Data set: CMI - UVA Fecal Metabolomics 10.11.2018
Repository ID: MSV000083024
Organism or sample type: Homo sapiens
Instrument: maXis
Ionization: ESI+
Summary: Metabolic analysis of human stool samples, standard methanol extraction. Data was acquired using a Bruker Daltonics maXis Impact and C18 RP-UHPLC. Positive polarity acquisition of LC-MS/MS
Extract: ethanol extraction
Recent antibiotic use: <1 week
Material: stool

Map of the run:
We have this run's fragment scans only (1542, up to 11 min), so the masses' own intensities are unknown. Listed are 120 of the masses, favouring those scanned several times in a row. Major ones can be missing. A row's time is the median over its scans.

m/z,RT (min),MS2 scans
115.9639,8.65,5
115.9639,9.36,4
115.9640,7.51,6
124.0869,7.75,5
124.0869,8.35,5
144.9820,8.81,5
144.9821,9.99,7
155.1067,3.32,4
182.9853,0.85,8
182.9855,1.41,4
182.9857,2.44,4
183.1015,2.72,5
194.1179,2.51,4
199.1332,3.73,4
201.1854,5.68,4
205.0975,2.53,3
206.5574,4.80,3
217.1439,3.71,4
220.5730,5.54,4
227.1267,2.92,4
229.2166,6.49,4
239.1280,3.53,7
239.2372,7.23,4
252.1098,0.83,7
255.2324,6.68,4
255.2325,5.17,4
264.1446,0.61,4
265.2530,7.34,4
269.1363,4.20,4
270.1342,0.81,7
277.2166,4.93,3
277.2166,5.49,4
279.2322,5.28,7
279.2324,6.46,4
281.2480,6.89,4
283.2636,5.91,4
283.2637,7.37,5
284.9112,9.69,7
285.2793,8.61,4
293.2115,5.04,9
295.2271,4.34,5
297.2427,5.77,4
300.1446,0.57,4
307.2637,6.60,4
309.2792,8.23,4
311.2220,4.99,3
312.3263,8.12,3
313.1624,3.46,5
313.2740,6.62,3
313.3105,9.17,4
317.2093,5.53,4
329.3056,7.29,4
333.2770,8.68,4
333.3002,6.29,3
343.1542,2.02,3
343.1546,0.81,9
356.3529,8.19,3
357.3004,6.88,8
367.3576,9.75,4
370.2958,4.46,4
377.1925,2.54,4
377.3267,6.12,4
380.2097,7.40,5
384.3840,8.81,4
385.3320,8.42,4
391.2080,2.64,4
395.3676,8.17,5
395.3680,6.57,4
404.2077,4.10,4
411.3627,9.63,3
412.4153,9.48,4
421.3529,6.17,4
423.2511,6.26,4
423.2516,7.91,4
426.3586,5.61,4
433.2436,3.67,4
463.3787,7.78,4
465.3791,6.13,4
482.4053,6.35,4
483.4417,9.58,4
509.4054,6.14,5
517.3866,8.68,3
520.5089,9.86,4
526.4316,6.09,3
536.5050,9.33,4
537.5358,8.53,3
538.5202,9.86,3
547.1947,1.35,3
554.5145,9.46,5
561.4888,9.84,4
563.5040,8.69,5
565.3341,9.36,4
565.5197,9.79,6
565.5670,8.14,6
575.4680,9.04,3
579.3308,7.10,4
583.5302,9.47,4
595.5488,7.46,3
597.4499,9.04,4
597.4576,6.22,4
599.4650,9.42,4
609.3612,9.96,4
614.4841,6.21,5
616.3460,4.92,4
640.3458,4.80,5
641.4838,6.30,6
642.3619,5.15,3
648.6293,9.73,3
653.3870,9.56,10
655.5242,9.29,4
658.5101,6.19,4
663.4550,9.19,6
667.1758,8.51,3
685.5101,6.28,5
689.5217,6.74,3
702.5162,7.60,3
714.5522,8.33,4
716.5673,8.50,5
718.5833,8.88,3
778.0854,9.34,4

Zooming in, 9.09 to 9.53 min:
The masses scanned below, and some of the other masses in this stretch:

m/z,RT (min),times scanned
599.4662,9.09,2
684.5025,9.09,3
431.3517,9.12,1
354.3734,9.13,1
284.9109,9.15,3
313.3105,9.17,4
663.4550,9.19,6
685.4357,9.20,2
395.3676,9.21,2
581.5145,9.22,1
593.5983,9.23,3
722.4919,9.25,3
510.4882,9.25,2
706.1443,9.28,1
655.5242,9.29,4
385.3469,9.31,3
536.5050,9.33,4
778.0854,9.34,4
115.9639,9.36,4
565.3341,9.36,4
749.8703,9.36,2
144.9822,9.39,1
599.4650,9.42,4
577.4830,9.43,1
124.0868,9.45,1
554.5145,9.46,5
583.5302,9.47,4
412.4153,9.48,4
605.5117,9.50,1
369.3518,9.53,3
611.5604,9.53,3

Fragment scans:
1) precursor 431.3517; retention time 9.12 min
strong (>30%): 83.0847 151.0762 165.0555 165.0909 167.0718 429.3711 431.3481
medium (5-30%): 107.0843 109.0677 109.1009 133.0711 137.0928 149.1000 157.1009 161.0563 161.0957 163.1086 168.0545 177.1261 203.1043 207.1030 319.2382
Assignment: Fragments with one fitting formula: 165.0909 C10H13O2+, 161.0957 C11H13O+, 157.1009 C12H13+, 109.1009 C8H13+. Formula: undetermined. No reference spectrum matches.

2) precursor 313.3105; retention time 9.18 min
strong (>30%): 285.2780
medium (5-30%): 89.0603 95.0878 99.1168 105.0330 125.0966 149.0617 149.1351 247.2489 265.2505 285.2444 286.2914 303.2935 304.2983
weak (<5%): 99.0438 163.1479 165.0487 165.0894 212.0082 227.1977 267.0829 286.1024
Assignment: Likely formula C20H40O2 ([M+H]+, ion C20H41O2+).
Candidates for C20H40O2 [M+H]+, with the chance of each:
ethyl stearate, CCCCCCCCCCCCCCCCCC(=O)OCC (0.46)
eicosanoate, CCCCCCCCCCCCCCCCCCCC(=O)O (0.04)
none of these (0.50)
Peaks:
99.1168 = C7H15+
125.0966 = C8H13O+
163.1479 = C12H19+
285.2780 = C18H37O2+ (loss of C2H4)

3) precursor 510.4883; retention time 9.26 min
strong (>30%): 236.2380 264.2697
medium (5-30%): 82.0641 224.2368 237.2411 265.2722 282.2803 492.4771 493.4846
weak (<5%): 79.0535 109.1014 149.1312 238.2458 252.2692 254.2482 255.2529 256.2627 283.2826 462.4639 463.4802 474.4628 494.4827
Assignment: Cer 32:1;O2, C32H63NO3, [M+H]+; ceramide by its class-specific fragments. Only the total of carbons and double bonds is known.
Peaks:
82.0641 = C5H8N+
224.2368 = C15H30N+
236.2380 = C16H30N+
252.2692 = C17H34N+
492.4771 = C32H62NO2+ (loss of H2O)

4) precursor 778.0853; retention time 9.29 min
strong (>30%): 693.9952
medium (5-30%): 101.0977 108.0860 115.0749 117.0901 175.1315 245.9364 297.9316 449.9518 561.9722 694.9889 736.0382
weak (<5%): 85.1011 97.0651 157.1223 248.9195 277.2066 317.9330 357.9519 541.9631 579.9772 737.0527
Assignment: Losses from the precursor: C3H6 to 736.0382. Fragments with one fitting formula: 115.0749 C6H11O2+. Formula: undetermined. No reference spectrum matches.

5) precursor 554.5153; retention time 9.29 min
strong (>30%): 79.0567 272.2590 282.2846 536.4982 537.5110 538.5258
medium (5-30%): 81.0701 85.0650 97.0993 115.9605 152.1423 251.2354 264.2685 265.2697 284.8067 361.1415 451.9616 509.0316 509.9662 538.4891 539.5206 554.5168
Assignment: The ion is C34H68NO4+. Some main peaks are unassigned, so the spectrum may be mixed.

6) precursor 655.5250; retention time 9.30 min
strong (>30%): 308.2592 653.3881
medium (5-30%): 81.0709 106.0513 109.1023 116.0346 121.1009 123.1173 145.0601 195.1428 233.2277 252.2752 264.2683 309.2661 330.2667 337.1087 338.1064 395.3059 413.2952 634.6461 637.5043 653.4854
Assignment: Best ion formula, uncertain: C37H71N2O7+. This scan alone may not settle the call.

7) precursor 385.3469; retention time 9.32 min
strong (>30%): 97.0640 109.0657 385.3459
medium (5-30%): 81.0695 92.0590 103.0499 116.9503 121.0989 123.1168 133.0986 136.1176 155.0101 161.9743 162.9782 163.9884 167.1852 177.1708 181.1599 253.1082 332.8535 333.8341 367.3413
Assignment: Best ion formula, uncertain: C27H45O+. Some main peaks are unassigned, so the spectrum may be mixed.

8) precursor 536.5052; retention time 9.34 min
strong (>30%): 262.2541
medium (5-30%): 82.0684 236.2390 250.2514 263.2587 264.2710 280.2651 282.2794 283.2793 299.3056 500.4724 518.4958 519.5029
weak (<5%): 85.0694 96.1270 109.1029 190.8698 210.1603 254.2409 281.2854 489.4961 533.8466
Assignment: Best ion formula, uncertain: C34H66NO3+.

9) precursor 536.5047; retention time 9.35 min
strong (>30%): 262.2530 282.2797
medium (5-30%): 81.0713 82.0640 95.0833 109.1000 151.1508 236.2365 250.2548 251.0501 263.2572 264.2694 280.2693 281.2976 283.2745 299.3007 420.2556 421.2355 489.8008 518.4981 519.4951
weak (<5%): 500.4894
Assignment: Likely formula C34H65NO3 ([M+H]+, ion C34H66NO3+).
Peaks:
236.2365 = C16H30N+
262.2530 = C18H32N+
264.2694 = C18H34N+
282.2797 = C18H36NO+

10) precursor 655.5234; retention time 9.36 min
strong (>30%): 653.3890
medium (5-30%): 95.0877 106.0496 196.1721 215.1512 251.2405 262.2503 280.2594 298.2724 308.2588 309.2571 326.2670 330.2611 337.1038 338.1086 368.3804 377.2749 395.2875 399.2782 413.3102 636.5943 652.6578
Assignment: Fragments with one fitting formula: 106.0496 C3H8NO3+. Formula: undetermined. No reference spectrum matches.

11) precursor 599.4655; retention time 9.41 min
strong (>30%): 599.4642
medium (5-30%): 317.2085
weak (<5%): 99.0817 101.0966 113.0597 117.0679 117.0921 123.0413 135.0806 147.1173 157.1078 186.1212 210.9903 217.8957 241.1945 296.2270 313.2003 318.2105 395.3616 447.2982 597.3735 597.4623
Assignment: Fragments with one fitting formula: 135.0806 C9H11O+, 113.0597 C6H9O2+. Formula: undetermined. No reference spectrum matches.

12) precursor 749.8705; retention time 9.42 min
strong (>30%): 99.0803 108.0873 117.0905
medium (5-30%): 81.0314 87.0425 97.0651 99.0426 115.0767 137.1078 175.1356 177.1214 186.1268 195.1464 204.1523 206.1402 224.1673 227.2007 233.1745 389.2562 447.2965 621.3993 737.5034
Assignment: Fragments with one fitting formula: 99.0803 C6H11O+, 97.0651 C6H9O+. Formula: undetermined. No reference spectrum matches.

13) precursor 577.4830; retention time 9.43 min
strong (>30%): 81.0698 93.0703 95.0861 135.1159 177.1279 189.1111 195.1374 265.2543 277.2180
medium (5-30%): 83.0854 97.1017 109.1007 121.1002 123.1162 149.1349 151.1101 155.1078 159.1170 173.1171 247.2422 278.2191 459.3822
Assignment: Best ion formula, uncertain: C36H65O5+.
Peaks:
81.0698 = C6H9+
83.0854 = C6H11+
93.0703 = C7H9+
95.0861 = C7H11+
97.1017 = C7H13+
109.1007 = C8H13+
121.1002 = C9H13+
123.1162 = C9H15+
135.1159 = C10H15+
159.1170 = C12H15+
173.1171 = C9H17O3+
177.1279 = C12H17O+
189.1111 = C9H17O4+
195.1374 = C12H19O2+
247.2422 = C18H31+
459.3822 = C30H51O3+

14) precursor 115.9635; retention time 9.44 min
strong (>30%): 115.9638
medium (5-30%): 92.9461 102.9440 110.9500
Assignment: Likely inorganic or metal-containing ion. This scan alone may not settle the call.

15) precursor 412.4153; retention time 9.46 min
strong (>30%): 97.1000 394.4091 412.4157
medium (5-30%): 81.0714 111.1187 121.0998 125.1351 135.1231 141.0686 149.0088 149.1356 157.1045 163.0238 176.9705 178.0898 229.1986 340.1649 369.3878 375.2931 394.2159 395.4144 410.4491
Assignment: Best ion formula, uncertain: C26H54NO2+. This scan alone may not settle the call.

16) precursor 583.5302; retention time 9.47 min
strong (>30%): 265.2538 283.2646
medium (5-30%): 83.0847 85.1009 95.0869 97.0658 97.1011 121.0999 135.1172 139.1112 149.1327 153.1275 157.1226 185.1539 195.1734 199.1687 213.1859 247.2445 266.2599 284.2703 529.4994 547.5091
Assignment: Likely formula C36H70O5 ([M+H]+, ion C36H71O5+).

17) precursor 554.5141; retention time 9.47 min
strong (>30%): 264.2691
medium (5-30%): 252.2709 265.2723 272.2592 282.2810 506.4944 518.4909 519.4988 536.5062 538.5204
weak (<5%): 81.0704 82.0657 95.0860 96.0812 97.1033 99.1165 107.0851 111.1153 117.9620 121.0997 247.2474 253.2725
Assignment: Likely formula C34H67NO4 ([M+H]+, ion C34H68NO4+).
Peaks:
82.0657 = C5H8N+
96.0812 = C6H10N+
264.2691 = C18H34N+
272.2592 = C16H34NO2+
506.4944 = C33H64NO2+ (loss of CH4O2)

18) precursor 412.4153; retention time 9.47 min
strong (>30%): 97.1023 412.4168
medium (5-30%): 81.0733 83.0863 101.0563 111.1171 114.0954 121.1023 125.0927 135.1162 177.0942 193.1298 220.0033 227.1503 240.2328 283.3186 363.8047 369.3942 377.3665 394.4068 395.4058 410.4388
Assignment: Best ion formula, uncertain: C26H54NO2+.

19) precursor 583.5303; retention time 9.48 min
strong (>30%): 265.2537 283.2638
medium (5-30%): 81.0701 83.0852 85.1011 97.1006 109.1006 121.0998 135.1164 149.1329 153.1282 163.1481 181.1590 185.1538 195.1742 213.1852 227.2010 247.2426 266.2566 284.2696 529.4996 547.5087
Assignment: Likely formula C36H70O5 ([M+H]+, ion C36H71O5+).

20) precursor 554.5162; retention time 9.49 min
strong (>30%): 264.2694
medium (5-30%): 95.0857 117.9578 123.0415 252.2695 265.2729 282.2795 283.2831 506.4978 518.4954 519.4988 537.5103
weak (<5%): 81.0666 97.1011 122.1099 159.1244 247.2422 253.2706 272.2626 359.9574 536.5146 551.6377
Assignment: Likely formula C34H67NO4 ([M+H]+, ion C34H68NO4+).
Peaks:
95.0857 = C7H11+
97.1011 = C7H13+
247.2422 = C18H31+
264.2694 = C18H34N+
282.2795 = C18H36NO+

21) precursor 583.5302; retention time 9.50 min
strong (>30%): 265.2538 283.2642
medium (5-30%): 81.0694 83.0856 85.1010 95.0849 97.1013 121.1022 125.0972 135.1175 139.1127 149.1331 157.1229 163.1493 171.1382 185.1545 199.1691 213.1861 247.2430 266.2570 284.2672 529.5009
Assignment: Likely formula C36H70O5 ([M+H]+, ion C36H71O5+).

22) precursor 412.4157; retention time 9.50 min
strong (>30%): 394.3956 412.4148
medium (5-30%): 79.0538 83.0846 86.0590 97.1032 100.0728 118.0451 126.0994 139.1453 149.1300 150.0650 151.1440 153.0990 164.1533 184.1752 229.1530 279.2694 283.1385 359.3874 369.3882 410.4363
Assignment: Best ion formula, uncertain: C26H54NO2+. This scan alone may not settle the call. Some main peaks are unassigned, so the spectrum may be mixed.

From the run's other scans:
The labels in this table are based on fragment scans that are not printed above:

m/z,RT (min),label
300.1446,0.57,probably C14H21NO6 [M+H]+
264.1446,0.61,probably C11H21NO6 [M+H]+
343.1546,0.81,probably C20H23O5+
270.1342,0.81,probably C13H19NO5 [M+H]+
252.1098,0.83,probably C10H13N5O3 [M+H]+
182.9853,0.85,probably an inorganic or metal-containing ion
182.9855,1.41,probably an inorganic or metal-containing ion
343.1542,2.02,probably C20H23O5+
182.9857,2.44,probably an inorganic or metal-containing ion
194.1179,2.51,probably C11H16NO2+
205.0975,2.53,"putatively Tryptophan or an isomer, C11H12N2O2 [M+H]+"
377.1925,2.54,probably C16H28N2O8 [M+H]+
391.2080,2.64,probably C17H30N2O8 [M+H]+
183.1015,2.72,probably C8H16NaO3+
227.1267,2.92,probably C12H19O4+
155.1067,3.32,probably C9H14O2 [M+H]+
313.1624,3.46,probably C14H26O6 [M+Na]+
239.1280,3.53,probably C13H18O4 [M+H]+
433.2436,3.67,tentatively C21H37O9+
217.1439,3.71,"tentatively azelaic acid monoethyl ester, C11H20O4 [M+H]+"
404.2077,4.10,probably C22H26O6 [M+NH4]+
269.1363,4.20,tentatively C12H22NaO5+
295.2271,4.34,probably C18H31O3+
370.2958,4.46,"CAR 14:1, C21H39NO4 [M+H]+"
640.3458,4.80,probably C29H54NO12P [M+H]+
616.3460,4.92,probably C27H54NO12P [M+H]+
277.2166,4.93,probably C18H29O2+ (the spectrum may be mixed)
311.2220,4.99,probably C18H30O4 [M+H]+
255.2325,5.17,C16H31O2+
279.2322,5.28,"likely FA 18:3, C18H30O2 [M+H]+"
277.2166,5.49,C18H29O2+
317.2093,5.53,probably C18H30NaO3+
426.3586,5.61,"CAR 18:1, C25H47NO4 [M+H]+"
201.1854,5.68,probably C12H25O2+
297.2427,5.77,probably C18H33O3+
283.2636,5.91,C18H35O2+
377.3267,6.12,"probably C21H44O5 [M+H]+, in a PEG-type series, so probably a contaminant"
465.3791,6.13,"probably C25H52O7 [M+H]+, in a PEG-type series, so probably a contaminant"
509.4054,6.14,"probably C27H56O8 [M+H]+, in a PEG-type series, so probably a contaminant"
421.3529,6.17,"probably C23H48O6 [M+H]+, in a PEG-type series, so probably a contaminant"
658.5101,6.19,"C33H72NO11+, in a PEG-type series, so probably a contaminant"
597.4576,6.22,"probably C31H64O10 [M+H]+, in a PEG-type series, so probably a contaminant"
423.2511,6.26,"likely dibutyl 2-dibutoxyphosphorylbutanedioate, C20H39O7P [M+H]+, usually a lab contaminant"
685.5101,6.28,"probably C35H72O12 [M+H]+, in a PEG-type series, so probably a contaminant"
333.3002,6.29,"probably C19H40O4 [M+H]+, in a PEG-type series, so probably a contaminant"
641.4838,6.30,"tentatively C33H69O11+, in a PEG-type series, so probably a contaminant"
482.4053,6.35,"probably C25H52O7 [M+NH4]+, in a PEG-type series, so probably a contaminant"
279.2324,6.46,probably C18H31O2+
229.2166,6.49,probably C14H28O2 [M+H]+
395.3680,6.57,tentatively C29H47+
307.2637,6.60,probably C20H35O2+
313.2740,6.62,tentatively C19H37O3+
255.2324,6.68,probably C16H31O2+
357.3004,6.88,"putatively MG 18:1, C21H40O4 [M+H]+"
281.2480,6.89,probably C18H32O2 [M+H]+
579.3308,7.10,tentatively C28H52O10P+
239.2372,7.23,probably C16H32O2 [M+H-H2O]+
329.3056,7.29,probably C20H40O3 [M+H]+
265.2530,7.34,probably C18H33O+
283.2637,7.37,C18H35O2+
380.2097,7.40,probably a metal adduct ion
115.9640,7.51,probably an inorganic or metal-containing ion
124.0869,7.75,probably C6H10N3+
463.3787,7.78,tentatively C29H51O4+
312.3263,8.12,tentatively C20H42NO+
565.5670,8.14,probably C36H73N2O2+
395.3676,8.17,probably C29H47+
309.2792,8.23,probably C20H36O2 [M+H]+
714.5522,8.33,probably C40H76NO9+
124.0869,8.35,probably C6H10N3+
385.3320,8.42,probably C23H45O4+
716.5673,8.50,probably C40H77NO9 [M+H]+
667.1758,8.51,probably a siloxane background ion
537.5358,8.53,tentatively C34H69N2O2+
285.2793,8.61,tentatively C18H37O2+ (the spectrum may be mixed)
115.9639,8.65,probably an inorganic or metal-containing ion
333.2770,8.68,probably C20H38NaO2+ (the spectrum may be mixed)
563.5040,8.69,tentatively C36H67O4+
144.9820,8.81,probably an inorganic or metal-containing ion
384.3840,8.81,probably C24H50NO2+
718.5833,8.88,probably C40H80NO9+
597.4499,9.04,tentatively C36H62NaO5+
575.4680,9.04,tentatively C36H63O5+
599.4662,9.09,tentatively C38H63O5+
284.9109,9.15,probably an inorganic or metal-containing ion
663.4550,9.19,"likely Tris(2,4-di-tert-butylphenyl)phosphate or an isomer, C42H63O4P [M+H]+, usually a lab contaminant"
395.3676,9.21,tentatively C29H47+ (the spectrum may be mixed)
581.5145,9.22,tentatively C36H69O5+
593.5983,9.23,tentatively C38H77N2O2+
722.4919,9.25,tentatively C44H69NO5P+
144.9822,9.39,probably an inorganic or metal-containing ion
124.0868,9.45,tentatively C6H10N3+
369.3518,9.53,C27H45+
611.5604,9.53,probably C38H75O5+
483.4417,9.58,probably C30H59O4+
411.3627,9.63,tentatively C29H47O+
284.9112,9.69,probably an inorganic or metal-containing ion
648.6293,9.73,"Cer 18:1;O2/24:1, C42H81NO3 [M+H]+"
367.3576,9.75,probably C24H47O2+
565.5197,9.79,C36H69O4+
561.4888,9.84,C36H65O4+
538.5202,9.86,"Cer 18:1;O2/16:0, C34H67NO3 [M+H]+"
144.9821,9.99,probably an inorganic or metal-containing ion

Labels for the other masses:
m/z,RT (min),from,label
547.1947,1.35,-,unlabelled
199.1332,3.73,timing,probably [M+H-H2O]+ of the molecule that gives 217.1439 (tentatively azelaic acid monoethyl ester)
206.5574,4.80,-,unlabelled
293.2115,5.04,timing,probably [M+H-H2O]+ of the molecule that gives 311.2220 (C18H30O4)
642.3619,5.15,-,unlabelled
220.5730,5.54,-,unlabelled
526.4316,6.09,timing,"probably [M+NH4]+ of the molecule that gives 509.4054 (C27H56O8), in a PEG-type series, so probably a contaminant"
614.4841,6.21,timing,"probably [M+NH4]+ of the molecule that gives 597.4576 (C31H64O10), in a PEG-type series, so probably a contaminant"
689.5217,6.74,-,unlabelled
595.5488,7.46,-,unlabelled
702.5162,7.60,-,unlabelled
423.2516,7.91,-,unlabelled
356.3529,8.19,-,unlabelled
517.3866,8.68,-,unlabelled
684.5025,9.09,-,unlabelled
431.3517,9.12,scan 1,unlabelled
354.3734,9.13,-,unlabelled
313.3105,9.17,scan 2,probably C20H40O2 [M+H]+
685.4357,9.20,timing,"probably [M+Na]+ of the molecule that gives 663.4550 (likely Tris(2,4-di-tert-butylphenyl)phosphate or an isomer), usually a lab contaminant"
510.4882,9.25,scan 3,"Cer 32:1;O2, C32H63NO3 [M+H]+"
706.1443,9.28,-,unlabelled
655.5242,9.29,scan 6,tentatively C37H71N2O7+
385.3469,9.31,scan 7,tentatively C27H45O+ (the spectrum may be mixed)
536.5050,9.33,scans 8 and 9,probably C34H65NO3 [M+H]+
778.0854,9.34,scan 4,unlabelled
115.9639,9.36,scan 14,probably an inorganic or metal-containing ion
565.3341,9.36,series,"likely a PEG-type polymer or detergent, in a series with steps of C2H4O"
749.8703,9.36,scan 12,unlabelled
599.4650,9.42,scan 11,unlabelled
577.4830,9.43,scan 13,tentatively C36H65O5+
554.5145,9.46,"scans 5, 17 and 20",probably C34H67NO4 [M+H]+
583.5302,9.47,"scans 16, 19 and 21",probably C36H70O5 [M+H]+
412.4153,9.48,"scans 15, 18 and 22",tentatively C26H54NO2+
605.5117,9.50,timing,probably [M+Na]+ of the molecule that gives 583.5302 (C36H70O5)
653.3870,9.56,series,"likely a PEG-type polymer or detergent, in a series with steps of C2H4O"
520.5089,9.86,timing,probably [M+H-H2O]+ of the molecule that gives 538.5202 (Cer 18:1;O2/16:0)
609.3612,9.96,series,"likely a PEG-type polymer or detergent, in a series with steps of C2H4O"

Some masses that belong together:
- At 3.71 min, 2 masses probably come from one molecule, tentatively azelaic acid monoethyl ester (C11H20O4): 217.1439 [M+H]+ and 199.1332 [M+H-H2O]+.
- At 4.99 min, 2 masses probably come from one molecule, C18H30O4: 311.2220 [M+H]+ and 293.2115 [M+H-H2O]+.
- At 6.14 min, 2 masses probably come from one molecule, C27H56O8, in a PEG-type series, so probably a contaminant: 509.4054 [M+H]+ and 526.4316 [M+NH4]+.
- At 6.22 min, 2 masses probably come from one molecule, C31H64O10, in a PEG-type series, so probably a contaminant: 597.4576 [M+H]+ and 614.4841 [M+NH4]+.
- At 9.19 min, 2 masses probably come from one molecule, likely Tris(2,4-di-tert-butylphenyl)phosphate or an isomer (C42H63O4P), usually a lab contaminant: 663.4550 [M+H]+ and 685.4357 [M+Na]+.
- At 9.47 min, 2 masses probably come from one molecule, C36H70O5: 583.5302 [M+H]+ and 605.5117 [M+Na]+.
- At 9.86 min, 2 masses probably come from one molecule, Cer 18:1;O2/16:0 (C34H67NO3): 538.5202 [M+H]+ and 520.5089 [M+H-H2O]+.